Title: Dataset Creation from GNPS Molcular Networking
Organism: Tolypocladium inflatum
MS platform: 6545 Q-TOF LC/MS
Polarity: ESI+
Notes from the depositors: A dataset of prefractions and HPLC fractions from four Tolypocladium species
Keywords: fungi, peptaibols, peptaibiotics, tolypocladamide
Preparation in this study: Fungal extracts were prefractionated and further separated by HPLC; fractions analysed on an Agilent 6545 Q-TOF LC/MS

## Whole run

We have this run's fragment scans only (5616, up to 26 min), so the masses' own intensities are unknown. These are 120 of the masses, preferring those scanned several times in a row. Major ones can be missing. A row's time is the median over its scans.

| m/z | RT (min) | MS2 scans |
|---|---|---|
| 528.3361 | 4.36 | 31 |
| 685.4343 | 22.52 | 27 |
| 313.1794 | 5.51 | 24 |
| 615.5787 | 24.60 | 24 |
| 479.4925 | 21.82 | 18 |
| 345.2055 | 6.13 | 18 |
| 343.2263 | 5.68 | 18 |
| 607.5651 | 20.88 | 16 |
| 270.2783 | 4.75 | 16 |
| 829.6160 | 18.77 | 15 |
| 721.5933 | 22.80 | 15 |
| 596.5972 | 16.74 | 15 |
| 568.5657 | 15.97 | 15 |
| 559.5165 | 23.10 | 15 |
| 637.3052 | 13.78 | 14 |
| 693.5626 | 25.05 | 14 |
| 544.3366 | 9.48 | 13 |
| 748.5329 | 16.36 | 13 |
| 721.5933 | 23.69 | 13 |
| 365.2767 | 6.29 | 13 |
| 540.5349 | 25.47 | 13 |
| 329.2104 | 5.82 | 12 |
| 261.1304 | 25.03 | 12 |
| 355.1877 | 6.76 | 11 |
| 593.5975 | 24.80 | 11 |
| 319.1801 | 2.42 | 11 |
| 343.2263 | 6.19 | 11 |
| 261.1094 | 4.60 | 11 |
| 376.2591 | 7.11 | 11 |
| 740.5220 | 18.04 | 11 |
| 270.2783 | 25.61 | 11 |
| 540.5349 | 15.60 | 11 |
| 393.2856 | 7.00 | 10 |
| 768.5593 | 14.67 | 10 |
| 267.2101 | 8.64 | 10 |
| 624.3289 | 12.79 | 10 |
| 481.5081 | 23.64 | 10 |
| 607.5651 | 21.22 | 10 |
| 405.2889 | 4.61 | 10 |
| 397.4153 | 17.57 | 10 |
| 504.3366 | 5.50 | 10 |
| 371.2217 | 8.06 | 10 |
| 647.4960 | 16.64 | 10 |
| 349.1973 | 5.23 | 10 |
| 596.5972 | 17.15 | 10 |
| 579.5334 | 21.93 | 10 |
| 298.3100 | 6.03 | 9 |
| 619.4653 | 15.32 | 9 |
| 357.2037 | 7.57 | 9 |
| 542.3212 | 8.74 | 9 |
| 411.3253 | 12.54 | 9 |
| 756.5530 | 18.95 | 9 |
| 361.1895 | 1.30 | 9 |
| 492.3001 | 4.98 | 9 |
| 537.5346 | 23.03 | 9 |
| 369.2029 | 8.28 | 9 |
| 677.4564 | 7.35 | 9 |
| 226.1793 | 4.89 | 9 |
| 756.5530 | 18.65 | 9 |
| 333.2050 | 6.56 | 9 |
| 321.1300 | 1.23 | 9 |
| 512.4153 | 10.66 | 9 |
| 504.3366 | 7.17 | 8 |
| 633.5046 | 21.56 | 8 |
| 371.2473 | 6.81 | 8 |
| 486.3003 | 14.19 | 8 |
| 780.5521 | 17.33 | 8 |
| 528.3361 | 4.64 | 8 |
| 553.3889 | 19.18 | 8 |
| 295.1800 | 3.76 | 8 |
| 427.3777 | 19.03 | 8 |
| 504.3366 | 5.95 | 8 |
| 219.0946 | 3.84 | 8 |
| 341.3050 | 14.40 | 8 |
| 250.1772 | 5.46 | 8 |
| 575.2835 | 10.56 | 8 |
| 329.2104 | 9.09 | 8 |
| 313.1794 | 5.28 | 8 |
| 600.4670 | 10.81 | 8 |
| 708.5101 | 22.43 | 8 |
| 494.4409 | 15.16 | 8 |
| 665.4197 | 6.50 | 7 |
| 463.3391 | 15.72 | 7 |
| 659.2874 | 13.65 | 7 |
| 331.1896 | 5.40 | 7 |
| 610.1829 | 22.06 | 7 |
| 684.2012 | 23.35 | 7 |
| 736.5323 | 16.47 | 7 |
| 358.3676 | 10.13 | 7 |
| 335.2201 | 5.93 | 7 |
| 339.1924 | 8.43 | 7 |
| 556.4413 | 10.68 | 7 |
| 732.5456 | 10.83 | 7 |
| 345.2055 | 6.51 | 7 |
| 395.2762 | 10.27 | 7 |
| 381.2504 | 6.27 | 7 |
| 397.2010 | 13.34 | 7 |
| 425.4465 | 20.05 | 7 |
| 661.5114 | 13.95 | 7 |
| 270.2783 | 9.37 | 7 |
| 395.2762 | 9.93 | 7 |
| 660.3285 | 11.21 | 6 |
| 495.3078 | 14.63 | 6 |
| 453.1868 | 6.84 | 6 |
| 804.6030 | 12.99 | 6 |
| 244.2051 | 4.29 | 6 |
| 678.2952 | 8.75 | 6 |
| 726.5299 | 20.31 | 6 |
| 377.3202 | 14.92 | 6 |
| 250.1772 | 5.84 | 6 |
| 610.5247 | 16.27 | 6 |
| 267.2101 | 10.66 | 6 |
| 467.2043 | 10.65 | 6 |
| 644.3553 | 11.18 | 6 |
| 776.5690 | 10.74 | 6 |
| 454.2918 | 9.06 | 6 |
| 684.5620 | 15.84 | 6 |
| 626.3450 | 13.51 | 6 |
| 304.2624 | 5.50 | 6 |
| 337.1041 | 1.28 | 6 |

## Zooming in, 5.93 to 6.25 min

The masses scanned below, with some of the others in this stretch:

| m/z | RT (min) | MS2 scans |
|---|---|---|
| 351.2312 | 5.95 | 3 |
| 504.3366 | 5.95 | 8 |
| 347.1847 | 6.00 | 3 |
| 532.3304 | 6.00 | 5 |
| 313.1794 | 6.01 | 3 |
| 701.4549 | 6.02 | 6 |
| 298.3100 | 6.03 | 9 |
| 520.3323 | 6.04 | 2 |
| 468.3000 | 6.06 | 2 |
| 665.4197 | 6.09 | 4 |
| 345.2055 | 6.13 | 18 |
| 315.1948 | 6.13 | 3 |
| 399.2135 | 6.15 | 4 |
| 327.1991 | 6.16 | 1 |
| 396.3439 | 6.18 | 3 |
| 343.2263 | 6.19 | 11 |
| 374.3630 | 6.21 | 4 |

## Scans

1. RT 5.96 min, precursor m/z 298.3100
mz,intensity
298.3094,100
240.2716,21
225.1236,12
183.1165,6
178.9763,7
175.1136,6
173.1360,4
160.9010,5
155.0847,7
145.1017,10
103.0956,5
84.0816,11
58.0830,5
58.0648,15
Tentative composition C19H40NO+.

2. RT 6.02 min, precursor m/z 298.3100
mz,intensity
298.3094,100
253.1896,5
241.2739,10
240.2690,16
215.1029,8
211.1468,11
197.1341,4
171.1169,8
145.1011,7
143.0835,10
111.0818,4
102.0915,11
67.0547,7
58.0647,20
Likely formula C19H39NO ([M+H]+, ion C19H40NO+).

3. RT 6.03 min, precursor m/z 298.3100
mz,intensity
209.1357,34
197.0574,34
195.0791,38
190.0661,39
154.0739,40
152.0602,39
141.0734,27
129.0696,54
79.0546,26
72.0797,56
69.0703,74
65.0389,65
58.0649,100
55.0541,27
Likely formula C19H39NO ([M+H]+, ion C19H40NO+).

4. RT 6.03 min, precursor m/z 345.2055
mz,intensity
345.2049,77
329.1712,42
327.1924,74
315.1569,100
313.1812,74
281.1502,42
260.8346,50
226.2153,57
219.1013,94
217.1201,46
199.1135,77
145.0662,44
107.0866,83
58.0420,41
Tentative composition C21H29O4+.

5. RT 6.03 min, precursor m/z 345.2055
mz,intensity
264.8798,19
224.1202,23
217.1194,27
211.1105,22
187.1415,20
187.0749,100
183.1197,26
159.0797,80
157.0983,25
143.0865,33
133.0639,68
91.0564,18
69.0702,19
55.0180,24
Composition C21H29O4+; not identified further.
Structure candidates for C21H28O4 [M+H]+, most likely first: 11-Nor-9-carboxy-.DELTA.9-THC, CCCCCc1cc(O)c2c(c1)OC(C)(C)C1CCC(C(=O)O)=CC21: 11% | none of these: 89%
Annotated peaks: 224.1202: C16H16O+• | 187.0749: C12H11O2+ | 159.0797: C11H11O+ | 133.0639: C9H9O+ | 69.0702: C5H9+ | 55.0180: C3H3O+

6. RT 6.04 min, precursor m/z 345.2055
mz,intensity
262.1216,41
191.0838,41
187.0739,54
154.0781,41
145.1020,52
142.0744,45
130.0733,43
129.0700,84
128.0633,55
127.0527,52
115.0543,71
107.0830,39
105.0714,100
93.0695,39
Likely formula C21H28O4 ([M+H]+, ion C21H29O4+).

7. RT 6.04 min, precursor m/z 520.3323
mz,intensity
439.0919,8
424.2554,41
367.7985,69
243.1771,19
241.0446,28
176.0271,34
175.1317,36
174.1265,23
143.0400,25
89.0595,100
Likely undecaethylene glycol, OCCOCCOCCOCCOCCOCCOCCOCCOCCOCCOCCO (C22H46O12, [M+NH4]+).

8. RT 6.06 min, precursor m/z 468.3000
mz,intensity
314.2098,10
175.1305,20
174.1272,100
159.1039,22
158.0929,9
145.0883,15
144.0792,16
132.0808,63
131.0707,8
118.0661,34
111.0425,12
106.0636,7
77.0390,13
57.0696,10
Low-mass fragments fit 174.1272 C12H16N+, 132.0808 C9H10N+, 57.0696 C4H9+. No confident formula. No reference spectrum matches.

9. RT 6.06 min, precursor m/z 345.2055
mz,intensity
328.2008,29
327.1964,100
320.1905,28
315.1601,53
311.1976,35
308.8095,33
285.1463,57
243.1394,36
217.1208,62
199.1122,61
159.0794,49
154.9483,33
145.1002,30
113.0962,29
Likely formula C21H28O4 ([M+H]+, ion C21H29O4+).

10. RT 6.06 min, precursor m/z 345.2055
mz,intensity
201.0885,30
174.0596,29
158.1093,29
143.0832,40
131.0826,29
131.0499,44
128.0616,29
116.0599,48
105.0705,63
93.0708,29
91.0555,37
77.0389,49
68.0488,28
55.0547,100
Composition C21H29O4+; not identified further.

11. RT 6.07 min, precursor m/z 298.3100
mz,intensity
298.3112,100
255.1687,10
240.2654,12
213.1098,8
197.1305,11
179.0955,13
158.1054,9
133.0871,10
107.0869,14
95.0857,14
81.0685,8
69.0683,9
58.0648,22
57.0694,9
Likely formula C19H39NO ([M+H]+, ion C19H40NO+).

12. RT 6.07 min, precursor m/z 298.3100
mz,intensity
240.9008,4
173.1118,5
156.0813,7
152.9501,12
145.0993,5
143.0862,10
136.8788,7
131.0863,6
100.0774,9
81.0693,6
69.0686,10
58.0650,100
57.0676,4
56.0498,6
Likely formula C19H39NO ([M+H]+, ion C19H40NO+).
Annotated peaks: 81.0693: C6H9+ | 58.0650: C3H8N+ | 56.0498: C3H6N+

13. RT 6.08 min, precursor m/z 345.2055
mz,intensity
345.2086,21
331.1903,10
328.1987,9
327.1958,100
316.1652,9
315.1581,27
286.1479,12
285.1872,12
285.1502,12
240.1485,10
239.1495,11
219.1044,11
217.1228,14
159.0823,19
Likely formula C21H28O4 ([M+H]+, ion C21H29O4+).
Structure candidates for C21H28O4 [M+H]+, most likely first: 21-Deoxycortisone, CC(=O)C1(O)CCC2C3CCC4=CC(=O)CCC4(C)C3C(=O)CC21C: 31% | 21-hydroxypregn-4-ene-3,11,20-trione, CC12CCC(=O)C=C1CCC1C2C(=O)CC2(C)C(C(=O)CO)CCC12: 20% | none of these: 49%
Annotated peaks: 345.2086: C21H29O4+ precursor | 331.1903: C20H27O4+ loss of CH2 | 327.1958: C21H27O3+ loss of H2O | 315.1581: C19H23O4+ loss of C2H6 | 217.1228: C14H17O2+

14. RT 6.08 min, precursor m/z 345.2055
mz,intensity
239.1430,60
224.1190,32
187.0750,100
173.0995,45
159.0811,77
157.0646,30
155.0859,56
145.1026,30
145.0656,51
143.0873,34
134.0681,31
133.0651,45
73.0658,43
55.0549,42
Composition C21H29O4+; not identified further.

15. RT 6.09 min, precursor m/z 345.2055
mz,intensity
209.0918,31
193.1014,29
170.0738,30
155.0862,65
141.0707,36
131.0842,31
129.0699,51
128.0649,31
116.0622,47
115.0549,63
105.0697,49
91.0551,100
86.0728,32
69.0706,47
Composition C21H29O4+; not identified further.
Annotated peaks: 155.0862: C12H11+ | 129.0699: C10H9+ | 116.0622: C9H8+• | 115.0549: C9H7+ | 105.0697: C8H9+ | 91.0551: C7H7+ | 69.0706: C5H9+

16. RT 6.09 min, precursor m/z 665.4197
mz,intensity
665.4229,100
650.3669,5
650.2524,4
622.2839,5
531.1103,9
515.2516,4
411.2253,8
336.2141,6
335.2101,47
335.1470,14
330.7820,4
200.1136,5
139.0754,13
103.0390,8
Low-mass fragments fit 139.0754 C8H11O2+, 103.0390 C4H7O3+. No confident formula. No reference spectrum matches.

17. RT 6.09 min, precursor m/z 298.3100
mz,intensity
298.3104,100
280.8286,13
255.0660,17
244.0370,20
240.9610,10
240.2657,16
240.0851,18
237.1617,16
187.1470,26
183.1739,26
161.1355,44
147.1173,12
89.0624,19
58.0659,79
Likely formula C19H39NO ([M+H]+, ion C19H40NO+).

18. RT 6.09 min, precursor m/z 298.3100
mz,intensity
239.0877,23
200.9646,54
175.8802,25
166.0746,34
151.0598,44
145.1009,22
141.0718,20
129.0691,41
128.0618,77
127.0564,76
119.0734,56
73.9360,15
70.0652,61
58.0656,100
Likely formula C19H39NO ([M+H]+, ion C19H40NO+).

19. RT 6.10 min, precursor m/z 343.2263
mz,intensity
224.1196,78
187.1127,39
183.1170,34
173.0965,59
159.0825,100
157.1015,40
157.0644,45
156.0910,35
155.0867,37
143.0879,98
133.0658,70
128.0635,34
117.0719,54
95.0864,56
Tentative composition C22H31O3+.

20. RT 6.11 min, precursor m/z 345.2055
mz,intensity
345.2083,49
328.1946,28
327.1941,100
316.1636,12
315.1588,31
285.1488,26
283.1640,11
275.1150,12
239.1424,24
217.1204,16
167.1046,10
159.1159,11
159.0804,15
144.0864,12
Likely formula C21H28O4 ([M+H]+, ion C21H29O4+).
Structure candidates for C21H28O4 [M+H]+, most likely first: 21-hydroxypregn-4-ene-3,11,20-trione, CC12CCC(=O)C=C1CCC1C2C(=O)CC2(C)C(C(=O)CO)CCC12: 31% | 21-Deoxycortisone, CC(=O)C1(O)CCC2C3CCC4=CC(=O)CCC4(C)C3C(=O)CC21C: 23% | Anecortave, CC12CCC(=O)C=C1CCC1C2=CCC2(C)C1CCC2(O)C(=O)CO: 13% | none of these: 33%
Annotated peaks: 345.2083: C21H29O4+ precursor | 327.1941: C21H27O3+ loss of H2O | 315.1588: C19H23O4+ loss of C2H6 | 285.1488: C18H21O3+ loss of C3H8O | 239.1424: C17H19O+ | 159.1159: C12H15+ | 159.0804: C11H11O+

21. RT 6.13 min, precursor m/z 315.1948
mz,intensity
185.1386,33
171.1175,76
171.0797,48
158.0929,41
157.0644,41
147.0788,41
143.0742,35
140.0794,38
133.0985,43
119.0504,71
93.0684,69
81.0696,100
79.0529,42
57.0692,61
Composition C20H27O3+; not identified further.

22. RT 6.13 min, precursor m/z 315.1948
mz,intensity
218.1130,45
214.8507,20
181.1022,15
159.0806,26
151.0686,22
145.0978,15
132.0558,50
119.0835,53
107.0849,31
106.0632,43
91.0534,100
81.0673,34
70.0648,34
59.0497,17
Low-mass fragments fit 132.0558 C7H6N3+, 70.0648 C4H8N+. No confident formula. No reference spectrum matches.

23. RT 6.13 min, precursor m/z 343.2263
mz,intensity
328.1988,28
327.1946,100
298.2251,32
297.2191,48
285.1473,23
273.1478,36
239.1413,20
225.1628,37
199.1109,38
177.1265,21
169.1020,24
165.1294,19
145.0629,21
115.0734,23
Tentative composition C22H31O3+.

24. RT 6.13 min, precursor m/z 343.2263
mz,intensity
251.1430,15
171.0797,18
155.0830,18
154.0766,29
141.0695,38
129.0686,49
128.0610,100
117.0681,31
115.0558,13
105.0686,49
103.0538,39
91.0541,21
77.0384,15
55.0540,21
Composition C22H31O3+; not identified further.
Annotated peaks: 171.0797: C12H11O+ | 154.0766: C12H10+• | 141.0695: C11H9+ | 128.0610: C10H8+• | 103.0538: C8H7+ | 91.0541: C7H7+ | 77.0384: C6H5+ | 55.0540: C4H7+

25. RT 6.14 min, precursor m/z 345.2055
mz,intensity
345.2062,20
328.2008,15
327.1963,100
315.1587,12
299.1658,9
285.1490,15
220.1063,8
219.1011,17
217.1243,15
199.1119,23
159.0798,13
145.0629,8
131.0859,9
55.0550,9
Composition C21H29O4+; not identified further.

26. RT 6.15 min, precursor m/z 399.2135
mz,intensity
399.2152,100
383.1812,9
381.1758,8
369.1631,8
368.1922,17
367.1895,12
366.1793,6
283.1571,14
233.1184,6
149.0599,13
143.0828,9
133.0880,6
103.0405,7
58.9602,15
Tentative composition C22H32NaO5+.

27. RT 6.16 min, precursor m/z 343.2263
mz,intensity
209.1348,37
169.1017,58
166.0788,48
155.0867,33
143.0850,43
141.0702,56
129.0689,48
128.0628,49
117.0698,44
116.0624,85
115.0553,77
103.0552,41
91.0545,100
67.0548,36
Composition C22H31O3+; not identified further.
Annotated peaks: 169.1017: C13H13+ | 143.0850: C11H11+ | 141.0702: C11H9+ | 129.0689: C10H9+ | 128.0628: C10H8+• | 117.0698: C9H9+ | 116.0624: C9H8+• | 91.0545: C7H7+ | 67.0548: C5H7+

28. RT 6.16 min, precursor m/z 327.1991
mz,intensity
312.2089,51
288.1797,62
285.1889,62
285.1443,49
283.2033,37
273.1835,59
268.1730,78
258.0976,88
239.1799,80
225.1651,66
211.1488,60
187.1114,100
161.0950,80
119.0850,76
Precursor loses C2H2O to 285.1889. Low-mass fragments fit 119.0850 C9H11+. No confident formula. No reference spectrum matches.

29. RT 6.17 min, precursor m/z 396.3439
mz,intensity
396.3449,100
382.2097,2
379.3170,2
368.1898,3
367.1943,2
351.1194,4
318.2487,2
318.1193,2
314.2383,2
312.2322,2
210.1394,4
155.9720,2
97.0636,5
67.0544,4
Tentative composition C22H47NNaO3+. This ion alone may not settle the call.

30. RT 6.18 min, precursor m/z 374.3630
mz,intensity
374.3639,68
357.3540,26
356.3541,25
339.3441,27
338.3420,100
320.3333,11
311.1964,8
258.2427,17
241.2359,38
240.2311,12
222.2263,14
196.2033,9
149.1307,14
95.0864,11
Tentative composition C22H48NO3+. A better scan would help confirm this.

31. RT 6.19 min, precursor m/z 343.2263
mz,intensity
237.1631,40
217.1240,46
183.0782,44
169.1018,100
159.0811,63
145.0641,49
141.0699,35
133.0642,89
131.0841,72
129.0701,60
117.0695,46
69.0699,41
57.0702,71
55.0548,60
Composition C22H31O3+; not identified further.
Annotated peaks: 237.1631: C18H21+ | 169.1018: C13H13+ | 159.0811: C11H11O+ | 145.0641: C10H9O+ | 141.0699: C11H9+ | 133.0642: C9H9O+ | 129.0701: C10H9+ | 117.0695: C9H9+ | 69.0699: C5H9+ | 57.0702: C4H9+ | 55.0548: C4H7+

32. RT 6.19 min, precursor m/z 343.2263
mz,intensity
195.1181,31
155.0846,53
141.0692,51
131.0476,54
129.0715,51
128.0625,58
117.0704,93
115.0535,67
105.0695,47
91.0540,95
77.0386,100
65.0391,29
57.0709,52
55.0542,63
Composition C22H31O3+; not identified further.
Structure candidates, most likely first: Iloprost, CC#CCC(C)C(O)C=CC1C(O)CC2CC(=CCCCC(=O)O)CC21 as [M+H-H2O]+: 16% | COC(=O)C1(C)CCCC2(C)c3cc(C=O)c(C(C)C)cc3CCC12 as [M+H]+: 4% | COC(=O)CC1(C)CCCC2(C)c3ccc(C(C)C)cc3C(=O)CC12 as [M+H]+: 3% | CCC(C=C(C)C=Cc1ccccc1)=CC(C)C(O)C(C)C(=O)OC as [M+H]+: 3% | none of these: 74%
Annotated peaks: 155.0846: C12H11+ | 141.0692: C11H9+ | 128.0625: C10H8+• | 117.0704: C9H9+ | 115.0535: C9H7+ | 105.0695: C8H9+ | 91.0540: C7H7+ | 77.0386: C6H5+ | 65.0391: C5H5+ | 55.0542: C4H7+

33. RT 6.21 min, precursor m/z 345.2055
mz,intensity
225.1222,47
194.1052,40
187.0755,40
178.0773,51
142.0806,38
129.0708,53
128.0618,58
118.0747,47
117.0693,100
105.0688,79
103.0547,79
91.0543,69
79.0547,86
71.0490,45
Composition C21H29O4+; not identified further.
Annotated peaks: 187.0755: C12H11O2+ | 178.0773: C14H10+• | 128.0618: C10H8+• | 117.0693: C9H9+ | 105.0688: C8H9+ | 103.0547: C8H7+ | 91.0543: C7H7+ | 79.0547: C6H7+ | 71.0490: C4H7O+

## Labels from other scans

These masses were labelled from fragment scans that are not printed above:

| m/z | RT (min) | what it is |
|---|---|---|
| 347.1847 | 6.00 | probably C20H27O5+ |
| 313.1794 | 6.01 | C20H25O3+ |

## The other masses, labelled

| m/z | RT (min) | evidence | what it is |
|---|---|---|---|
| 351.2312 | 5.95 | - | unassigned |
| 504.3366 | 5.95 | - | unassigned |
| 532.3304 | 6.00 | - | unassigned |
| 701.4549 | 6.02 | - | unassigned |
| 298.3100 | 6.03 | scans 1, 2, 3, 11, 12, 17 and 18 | probably C19H39NO [M+H]+ |
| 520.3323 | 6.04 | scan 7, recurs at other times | likely undecaethylene glycol, C22H46O12 [M+NH4]+, usually a lab contaminant (perhaps background, or a peak's tail) |
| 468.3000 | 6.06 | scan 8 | unassigned |
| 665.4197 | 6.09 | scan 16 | unassigned |
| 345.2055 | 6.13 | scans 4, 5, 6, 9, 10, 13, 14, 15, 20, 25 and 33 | probably C21H28O4 [M+H]+ |
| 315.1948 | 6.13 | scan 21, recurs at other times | probably C20H27O3+ (perhaps background, or a peak's tail) |
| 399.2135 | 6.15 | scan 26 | tentatively C22H32NaO5+ |
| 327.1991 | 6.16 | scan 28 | unassigned |
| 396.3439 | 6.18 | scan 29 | tentatively C22H47NNaO3+ |
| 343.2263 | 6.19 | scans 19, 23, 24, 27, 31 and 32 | tentatively C22H31O3+ |
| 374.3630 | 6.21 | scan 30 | tentatively C22H48NO3+ |